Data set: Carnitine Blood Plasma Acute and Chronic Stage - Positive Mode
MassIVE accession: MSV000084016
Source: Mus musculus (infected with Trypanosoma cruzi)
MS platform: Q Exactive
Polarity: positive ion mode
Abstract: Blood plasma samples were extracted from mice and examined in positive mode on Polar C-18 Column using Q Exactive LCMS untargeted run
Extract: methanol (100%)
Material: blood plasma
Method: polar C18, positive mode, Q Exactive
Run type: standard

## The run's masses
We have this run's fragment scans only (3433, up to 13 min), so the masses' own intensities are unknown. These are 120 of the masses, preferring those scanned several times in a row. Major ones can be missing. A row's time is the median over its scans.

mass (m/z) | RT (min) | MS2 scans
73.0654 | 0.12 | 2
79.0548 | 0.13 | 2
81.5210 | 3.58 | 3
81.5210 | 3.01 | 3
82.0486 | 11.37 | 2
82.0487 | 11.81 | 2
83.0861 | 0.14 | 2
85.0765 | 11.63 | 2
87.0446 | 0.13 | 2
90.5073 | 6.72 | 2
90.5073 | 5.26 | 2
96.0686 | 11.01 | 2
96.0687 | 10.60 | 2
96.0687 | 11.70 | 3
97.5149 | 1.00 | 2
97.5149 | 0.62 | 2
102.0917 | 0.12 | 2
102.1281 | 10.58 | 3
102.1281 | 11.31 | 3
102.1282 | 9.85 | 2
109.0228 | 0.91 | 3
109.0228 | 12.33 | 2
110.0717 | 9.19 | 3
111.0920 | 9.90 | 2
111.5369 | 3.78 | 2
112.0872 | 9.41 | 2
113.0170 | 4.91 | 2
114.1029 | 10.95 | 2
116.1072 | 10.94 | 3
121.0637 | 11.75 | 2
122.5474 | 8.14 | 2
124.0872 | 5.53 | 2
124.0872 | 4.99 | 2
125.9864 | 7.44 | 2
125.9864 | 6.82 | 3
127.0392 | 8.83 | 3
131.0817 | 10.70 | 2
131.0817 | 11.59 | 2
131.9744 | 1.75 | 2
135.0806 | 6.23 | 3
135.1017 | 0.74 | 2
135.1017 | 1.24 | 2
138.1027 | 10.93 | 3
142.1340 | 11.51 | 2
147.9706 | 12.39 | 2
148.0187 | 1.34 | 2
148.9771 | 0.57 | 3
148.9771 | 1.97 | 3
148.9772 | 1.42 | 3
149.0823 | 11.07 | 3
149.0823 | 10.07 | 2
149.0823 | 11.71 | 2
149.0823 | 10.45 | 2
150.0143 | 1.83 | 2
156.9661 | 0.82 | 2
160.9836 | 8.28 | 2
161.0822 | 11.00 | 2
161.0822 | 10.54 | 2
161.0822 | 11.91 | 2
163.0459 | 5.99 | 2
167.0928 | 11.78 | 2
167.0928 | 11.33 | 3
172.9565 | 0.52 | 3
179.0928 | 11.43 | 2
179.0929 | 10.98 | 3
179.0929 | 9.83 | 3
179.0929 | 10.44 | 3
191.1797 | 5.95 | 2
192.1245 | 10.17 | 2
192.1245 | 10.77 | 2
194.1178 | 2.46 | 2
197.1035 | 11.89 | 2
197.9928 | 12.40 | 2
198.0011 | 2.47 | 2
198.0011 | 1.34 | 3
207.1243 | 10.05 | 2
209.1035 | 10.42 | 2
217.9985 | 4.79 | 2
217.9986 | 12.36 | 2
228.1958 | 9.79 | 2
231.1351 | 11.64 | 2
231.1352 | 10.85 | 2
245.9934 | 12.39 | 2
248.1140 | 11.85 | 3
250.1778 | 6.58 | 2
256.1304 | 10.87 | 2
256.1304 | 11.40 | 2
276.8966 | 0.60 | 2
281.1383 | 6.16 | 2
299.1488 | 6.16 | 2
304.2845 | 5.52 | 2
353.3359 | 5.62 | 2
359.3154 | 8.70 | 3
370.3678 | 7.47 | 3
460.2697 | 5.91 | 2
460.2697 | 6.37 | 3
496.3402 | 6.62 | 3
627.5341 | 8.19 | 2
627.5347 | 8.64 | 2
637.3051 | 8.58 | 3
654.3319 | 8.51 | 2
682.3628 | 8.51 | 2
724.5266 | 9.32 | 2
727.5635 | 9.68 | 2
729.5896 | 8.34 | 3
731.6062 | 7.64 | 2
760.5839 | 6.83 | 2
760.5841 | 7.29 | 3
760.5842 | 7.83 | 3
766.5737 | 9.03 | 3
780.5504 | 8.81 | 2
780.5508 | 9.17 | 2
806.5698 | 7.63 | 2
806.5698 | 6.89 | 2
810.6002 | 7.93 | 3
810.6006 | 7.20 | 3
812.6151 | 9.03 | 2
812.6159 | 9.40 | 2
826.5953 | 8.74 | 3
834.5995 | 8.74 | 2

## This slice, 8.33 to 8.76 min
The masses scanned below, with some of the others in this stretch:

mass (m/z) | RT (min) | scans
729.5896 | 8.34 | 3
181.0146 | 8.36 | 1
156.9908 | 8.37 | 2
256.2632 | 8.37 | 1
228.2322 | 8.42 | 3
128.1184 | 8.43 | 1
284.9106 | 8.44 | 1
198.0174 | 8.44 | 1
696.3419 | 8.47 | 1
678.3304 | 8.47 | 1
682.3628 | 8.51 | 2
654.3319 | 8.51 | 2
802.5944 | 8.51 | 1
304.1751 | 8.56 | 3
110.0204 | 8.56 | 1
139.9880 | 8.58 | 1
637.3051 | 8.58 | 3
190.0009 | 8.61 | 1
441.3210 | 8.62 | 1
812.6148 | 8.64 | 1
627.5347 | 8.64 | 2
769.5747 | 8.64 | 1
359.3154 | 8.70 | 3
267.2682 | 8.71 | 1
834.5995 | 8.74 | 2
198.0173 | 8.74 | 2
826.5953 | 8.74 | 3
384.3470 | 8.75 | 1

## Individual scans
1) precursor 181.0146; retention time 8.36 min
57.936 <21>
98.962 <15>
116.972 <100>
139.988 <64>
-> Likely inorganic or metal-containing ion.

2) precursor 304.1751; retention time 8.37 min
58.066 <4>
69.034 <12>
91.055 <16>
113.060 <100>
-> [M+NH4]+ of C14H22O6, probably C=C(C)C(=O)OCCOCCOCCOC(=O)C(=C)C. Class: Carboxylic acids and derivatives.
Structure candidates for C14H22O6 [M+NH4]+, most likely first: C=C(C)C(=O)OCCOCCOCCOC(=O)C(=C)C: 0.75 | something else: 0.25
Peaks: 69.034: C4H5O+ (*C(=O)C(=C)C) | 91.055: C7H7+ | 113.060: C6H9O2+ (*CCOC(=O)C(=C)C)

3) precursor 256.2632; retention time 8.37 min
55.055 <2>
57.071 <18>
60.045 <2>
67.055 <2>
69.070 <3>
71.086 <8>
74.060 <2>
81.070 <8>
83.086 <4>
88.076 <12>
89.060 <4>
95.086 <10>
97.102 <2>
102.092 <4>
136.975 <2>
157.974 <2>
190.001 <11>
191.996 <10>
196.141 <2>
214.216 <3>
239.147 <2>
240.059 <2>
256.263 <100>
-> Tentatively Palmitamide, CCCCCCCCCCCCCCCC(N)=O or a related isomer (C16H33NO, [M+H]+).
Structure candidates for C16H33NO [M+H]+, most likely first: Palmitamide, CCCCCCCCCCCCCCCC(N)=O: 0.35 | something else: 0.65
Peaks: 55.055: C4H7+ | 57.071: C4H9+ loss of C12H25NO | 60.045: C2H6NO+ loss of C14H28 | 67.055: C5H7+ | 69.070: C5H9+ loss of C11H25NO | 71.086: C5H11+ loss of C11H23NO | 74.060: C3H8NO+ loss of C13H26 | 81.070: C6H9+ | 83.086: C6H11+ loss of C10H23NO | 88.076: C4H10NO+ loss of C12H24 | 95.086: C7H11+ | 97.102: C7H13+ loss of C9H21NO | 102.092: C5H12NO+ loss of C11H22 | 214.216: C13H28NO+ loss of C3H6 | 256.263: precursor

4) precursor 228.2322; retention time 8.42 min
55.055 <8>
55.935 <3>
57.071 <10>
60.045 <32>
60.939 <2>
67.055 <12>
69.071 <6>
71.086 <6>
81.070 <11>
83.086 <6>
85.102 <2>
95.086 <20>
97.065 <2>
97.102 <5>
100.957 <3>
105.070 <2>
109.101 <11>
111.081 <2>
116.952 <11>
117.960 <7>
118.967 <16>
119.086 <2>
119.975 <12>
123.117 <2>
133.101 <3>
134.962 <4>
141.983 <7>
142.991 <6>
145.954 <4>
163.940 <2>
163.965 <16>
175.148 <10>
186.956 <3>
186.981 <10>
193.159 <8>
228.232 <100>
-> Likely formula C14H29NO ([M+H]+, ion C14H30NO+).
Structure candidates for C14H29NO [M+H]+, most likely first: Tetradecanamide, CCCCCCCCCCCCCC(N)=O: 0.15 | N-dodecylacetamide, CCCCCCCCCCCCNC(C)=O: 0.07 | something else: 0.78
Peaks: 55.055: C4H7+ loss of C10H23NO | 57.071: C4H9+ loss of C10H21NO | 60.045: C2H6NO+ loss of C12H24 | 67.055: C5H7+ | 69.071: C5H9+ loss of C9H21NO | 71.086: C5H11+ loss of C9H19NO | 81.070: C6H9+ | 83.086: C6H11+ loss of C8H19NO | 85.102: C6H13+ loss of C8H17NO | 95.086: C7H11+ | 97.065: C6H9O+ | 97.102: C7H13+ loss of C7H17NO | 109.101: C8H13+ | 111.081: C7H11O+ | 123.117: C9H15+ | 228.232: precursor

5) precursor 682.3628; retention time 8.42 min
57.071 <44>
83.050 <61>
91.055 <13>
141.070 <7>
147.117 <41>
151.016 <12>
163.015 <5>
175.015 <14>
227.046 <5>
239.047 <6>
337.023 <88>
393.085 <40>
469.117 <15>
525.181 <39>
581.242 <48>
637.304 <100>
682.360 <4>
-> Precursor loses C2H7N to 637.304. By mass alone: 147.117 C11H15+, 141.070 C11H9+, 91.055 C7H7+, 83.050 C5H7O+, 57.071 C4H9+. No formula scored well. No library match.

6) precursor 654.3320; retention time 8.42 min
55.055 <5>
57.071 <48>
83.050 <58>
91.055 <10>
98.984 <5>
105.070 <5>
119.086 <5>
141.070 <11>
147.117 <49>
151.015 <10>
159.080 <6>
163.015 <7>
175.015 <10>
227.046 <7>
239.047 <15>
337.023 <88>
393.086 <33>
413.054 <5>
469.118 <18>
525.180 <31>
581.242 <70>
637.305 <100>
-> [M+NH4]+ of C33H50O8P2; best candidate, uncertain: CC(C)(C)c1ccc(OP2(=O)OCC3(CO2)COP(=O)(Oc2ccc(C(C)(C)C)cc2C(C)(C)C)OC3)c(C(C)(C)C)c1.
Structure candidates for C33H50O8P2 [M+NH4]+, most likely first: CC(C)(C)c1ccc(OP2(=O)OCC3(CO2)COP(=O)(Oc2ccc(C(C)(C)C)cc2C(C)(C)C)OC3)c(C(C)(C)C)c1: 0.51 | something else: 0.49
Peaks: 55.055: C4H7+ | 57.071: C4H9+ | 83.050: C5H7O+ | 91.055: C7H7+ | 98.984: H4O4P+ | 105.070: C8H9+ | 119.086: C9H11+ | 141.070: C11H9+ | 147.117: C11H15+ | 151.015: C4H8O4P+ | 159.080: C11H11O+ | 163.015: C5H8O4P+ | 175.015: C6H8O4P+ | 239.047: C11H12O4P+ | 393.086: C15H23O8P2+ | 413.054: C17H19O8P2+ | 469.118: C21H27O8P2+ loss of C12H27N | 525.180: C25H35O8P2+ loss of C8H19N | 581.242: C29H43O8P2+ loss of C4H11N | 637.305: C33H51O8P2+ loss of NH3

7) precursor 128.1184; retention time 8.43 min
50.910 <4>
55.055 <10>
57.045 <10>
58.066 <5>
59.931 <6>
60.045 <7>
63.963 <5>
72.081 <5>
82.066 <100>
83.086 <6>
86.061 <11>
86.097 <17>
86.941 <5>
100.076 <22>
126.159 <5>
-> Ion formula probably C6H14N3+. This ion alone may not settle the call.
Peaks: 55.055: C4H7+ loss of C2H7N3 | 57.045: C2H5N2+ loss of C4H9N | 58.066: C3H8N+ loss of C3H6N2 | 72.081: C4H10N+ loss of C2H4N2 | 82.066: C5H8N+ loss of CH6N2 | 86.097: C5H12N+ loss of CH2N2

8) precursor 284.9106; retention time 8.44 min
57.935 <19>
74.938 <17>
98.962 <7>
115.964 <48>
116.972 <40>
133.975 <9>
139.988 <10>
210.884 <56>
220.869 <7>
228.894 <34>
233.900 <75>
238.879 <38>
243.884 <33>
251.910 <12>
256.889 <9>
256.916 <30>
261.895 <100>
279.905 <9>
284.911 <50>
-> Likely inorganic or metal-containing ion.

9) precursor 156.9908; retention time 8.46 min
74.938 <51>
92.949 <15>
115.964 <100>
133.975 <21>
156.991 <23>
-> Likely inorganic or metal-containing ion.

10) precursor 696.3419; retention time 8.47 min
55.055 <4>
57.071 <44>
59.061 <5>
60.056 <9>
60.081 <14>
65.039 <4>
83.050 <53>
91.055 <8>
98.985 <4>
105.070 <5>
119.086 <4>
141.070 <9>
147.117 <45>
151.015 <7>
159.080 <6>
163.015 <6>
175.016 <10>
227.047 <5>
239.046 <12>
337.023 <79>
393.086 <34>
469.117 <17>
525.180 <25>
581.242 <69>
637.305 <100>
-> By mass alone: 147.117 C11H15+, 141.070 C11H9+, 105.070 C8H9+, 91.055 C7H7+, 83.050 C5H7O+, 60.081 C3H10N+, 59.061 C2H7N2+, 57.071 C4H9+. No formula scored well. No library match.

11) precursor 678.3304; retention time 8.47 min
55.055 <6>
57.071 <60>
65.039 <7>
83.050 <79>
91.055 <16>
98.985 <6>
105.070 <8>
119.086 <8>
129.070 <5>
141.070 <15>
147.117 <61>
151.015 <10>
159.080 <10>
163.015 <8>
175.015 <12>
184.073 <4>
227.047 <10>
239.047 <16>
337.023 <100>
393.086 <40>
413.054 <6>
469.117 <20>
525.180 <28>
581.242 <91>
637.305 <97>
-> By mass alone: 147.117 C11H15+, 141.070 C11H9+, 119.086 C9H11+, 105.070 C8H9+, 91.055 C7H7+, 83.050 C5H7O+, 65.039 C5H5+, 57.071 C4H9+, 55.055 C4H7+. Possible markers: 91.055 (benzyl or tropylium). No formula scored well. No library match.

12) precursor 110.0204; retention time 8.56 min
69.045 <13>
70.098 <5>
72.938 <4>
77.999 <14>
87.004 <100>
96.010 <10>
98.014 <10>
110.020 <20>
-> Likely inorganic or metal-containing ion. A better scan would help confirm this.

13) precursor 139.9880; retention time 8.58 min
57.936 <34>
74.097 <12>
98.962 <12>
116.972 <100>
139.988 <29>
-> Likely inorganic or metal-containing ion. A better scan would help confirm this.

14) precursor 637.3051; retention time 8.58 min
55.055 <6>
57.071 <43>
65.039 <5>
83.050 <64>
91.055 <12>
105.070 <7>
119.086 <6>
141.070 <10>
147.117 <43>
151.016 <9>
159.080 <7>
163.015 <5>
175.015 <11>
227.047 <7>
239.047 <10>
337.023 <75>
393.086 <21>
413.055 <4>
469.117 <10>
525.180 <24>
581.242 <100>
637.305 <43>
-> Appears at about the same time as scan 6, and together they fit one molecule, C33H50O8P2, as [M+NH4]+ there and [M+H]+ here. So this ion is probably C33H51O8P2+.
Peaks: 55.055: C4H7+ | 57.071: C4H9+ | 65.039: C5H5+ | 83.050: C5H7O+ | 91.055: C7H7+ | 105.070: C8H9+ | 119.086: C9H11+ | 141.070: C11H9+ | 147.117: C11H15+ | 151.016: C4H8O4P+ | 159.080: C11H11O+ | 163.015: C5H8O4P+ | 175.015: C6H8O4P+ | 227.047: C10H12O4P+ | 239.047: C11H12O4P+ | 337.023: C11H15O8P2+ | 393.086: C15H23O8P2+ | 413.055: C17H19O8P2+ | 469.117: C21H27O8P2+ loss of C12H24 | 525.180: C25H35O8P2+ loss of C8H16 | 581.242: C29H43O8P2+ loss of C4H8 | 637.305: precursor

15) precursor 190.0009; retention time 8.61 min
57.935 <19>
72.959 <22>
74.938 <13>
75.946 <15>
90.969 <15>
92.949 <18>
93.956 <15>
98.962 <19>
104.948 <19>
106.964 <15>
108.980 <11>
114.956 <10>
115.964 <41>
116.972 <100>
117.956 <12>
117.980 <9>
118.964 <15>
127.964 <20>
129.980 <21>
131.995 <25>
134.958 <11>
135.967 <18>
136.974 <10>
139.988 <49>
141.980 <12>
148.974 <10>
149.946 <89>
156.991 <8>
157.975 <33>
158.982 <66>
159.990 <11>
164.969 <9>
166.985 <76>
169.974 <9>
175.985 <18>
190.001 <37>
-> Likely inorganic or metal-containing ion.

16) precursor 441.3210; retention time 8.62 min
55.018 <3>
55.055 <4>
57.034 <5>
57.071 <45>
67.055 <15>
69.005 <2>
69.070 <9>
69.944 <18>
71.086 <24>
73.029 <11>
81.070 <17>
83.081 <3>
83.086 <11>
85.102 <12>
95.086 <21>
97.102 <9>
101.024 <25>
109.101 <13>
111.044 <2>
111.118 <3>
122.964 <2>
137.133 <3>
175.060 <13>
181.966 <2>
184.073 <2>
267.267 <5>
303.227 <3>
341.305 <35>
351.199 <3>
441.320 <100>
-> Ion formula probably C25H45O6+.
Peaks: 55.018: C3H3O+ | 55.055: C4H7+ | 57.034: C3H5O+ | 57.071: C4H9+ | 67.055: C5H7+ | 69.070: C5H9+ | 71.086: C5H11+ | 73.029: C3H5O2+ | 81.070: C6H9+ | 83.086: C6H11+ | 85.102: C6H13+ | 95.086: C7H11+ | 97.102: C7H13+ | 101.024: C4H5O3+ | 109.101: C8H13+ | 111.044: C6H7O2+ | 111.118: C8H15+ | 137.133: C10H17+ | 175.060: C7H11O5+ | 341.305: C21H41O3+ loss of C4H4O3 | 441.320: precursor

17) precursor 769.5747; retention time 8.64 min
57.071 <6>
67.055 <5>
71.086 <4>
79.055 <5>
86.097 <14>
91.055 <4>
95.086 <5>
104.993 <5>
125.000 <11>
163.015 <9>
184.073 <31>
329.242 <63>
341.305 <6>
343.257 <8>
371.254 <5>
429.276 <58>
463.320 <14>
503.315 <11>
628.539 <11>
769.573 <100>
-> By mass alone: 95.086 C7H11+, 91.055 C7H7+, 86.097 C5H12N+, 79.055 C6H7+, 71.086 C5H11+, 67.055 C5H7+, 57.071 C4H9+. No formula scored well. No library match.

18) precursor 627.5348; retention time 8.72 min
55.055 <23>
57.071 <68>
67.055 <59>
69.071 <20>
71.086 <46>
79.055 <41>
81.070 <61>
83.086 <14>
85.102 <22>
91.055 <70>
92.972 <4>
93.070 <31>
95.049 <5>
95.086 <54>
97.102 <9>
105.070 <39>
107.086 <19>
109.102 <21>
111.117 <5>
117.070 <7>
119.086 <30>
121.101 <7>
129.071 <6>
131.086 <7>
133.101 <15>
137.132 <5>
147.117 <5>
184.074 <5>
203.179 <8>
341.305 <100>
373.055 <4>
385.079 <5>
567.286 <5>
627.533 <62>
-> Ion formula probably C41H71O4+.
Peaks: 55.055: C4H7+ | 57.071: C4H9+ | 67.055: C5H7+ | 69.071: C5H9+ | 71.086: C5H11+ | 79.055: C6H7+ | 81.070: C6H9+ | 83.086: C6H11+ | 85.102: C6H13+ | 91.055: C7H7+ | 93.070: C7H9+ | 95.049: C6H7O+ | 95.086: C7H11+ | 97.102: C7H13+ | 105.070: C8H9+ | 107.086: C8H11+ | 109.102: C8H13+ | 111.117: C8H15+ | 117.070: C9H9+ | 119.086: C9H11+ | 121.101: C9H13+ | 129.071: C10H9+ | 131.086: C10H11+ | 133.101: C10H13+ | 137.132: C10H17+ | 147.117: C11H15+ | 203.179: C15H23+ | 341.305: C21H41O3+ | 627.533: precursor

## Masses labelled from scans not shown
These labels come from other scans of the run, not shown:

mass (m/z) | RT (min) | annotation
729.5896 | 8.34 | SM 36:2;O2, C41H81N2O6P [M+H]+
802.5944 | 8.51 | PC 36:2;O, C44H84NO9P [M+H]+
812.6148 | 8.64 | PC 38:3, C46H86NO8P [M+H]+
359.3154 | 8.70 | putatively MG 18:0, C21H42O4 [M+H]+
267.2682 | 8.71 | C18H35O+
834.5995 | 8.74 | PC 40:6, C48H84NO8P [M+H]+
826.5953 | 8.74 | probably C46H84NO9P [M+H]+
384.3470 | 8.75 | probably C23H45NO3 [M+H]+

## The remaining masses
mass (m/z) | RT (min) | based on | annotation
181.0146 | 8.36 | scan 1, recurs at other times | probably an inorganic or metal-containing ion (perhaps background, or a peak's tail)
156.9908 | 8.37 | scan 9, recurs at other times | probably an inorganic or metal-containing ion (perhaps background, or a peak's tail)
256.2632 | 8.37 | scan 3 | tentatively Palmitamide or an isomer, C16H33NO [M+H]+, usually a lab contaminant
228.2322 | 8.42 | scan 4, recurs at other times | probably C14H29NO [M+H]+ (perhaps background, or a peak's tail)
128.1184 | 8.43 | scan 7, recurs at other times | tentatively C6H14N3+ (perhaps background, or a peak's tail)
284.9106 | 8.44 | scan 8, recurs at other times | probably an inorganic or metal-containing ion (perhaps background, or a peak's tail)
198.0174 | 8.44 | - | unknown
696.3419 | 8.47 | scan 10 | unknown
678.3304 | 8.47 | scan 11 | unknown
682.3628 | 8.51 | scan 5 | unknown
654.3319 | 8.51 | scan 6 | tentatively CC(C)(C)c1ccc(OP2(=O)OCC3(CO2)COP(=O)(Oc2ccc(C(C)(C)C)cc2C(C)(C)C)OC3)c(C(C)(C)C)c1, C33H50O8P2 [M+NH4]+, usually a lab contaminant
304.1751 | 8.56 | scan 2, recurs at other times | likely C=C(C)C(=O)OCCOCCOCCOC(=O)C(=C)C, C14H22O6 [M+NH4]+, usually a lab contaminant (perhaps background, or a peak's tail)
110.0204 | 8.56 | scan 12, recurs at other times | probably an inorganic or metal-containing ion (perhaps background, or a peak's tail)
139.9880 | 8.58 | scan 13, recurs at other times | probably an inorganic or metal-containing ion (perhaps background, or a peak's tail)
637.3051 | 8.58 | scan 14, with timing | probably [M+H]+ of the molecule that gives 654.3319 (C33H50O8P2), usually a lab contaminant
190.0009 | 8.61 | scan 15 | probably an inorganic or metal-containing ion
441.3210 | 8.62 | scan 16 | tentatively C25H45O6+
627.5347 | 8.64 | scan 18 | tentatively C41H71O4+
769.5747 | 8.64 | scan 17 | unknown
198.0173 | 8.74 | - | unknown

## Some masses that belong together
- At 8.51 min, 2 masses probably come from one molecule, tentatively CC(C)(C)c1ccc(OP2(=O)OCC3(CO2)COP(=O)(Oc2ccc(C(C)(C)C)cc2C(C)(C)C)OC3)c(C(C)(C)C)c1 (C33H50O8P2), usually a lab contaminant: 654.3319 [M+NH4]+ and 637.3051 [M+H]+.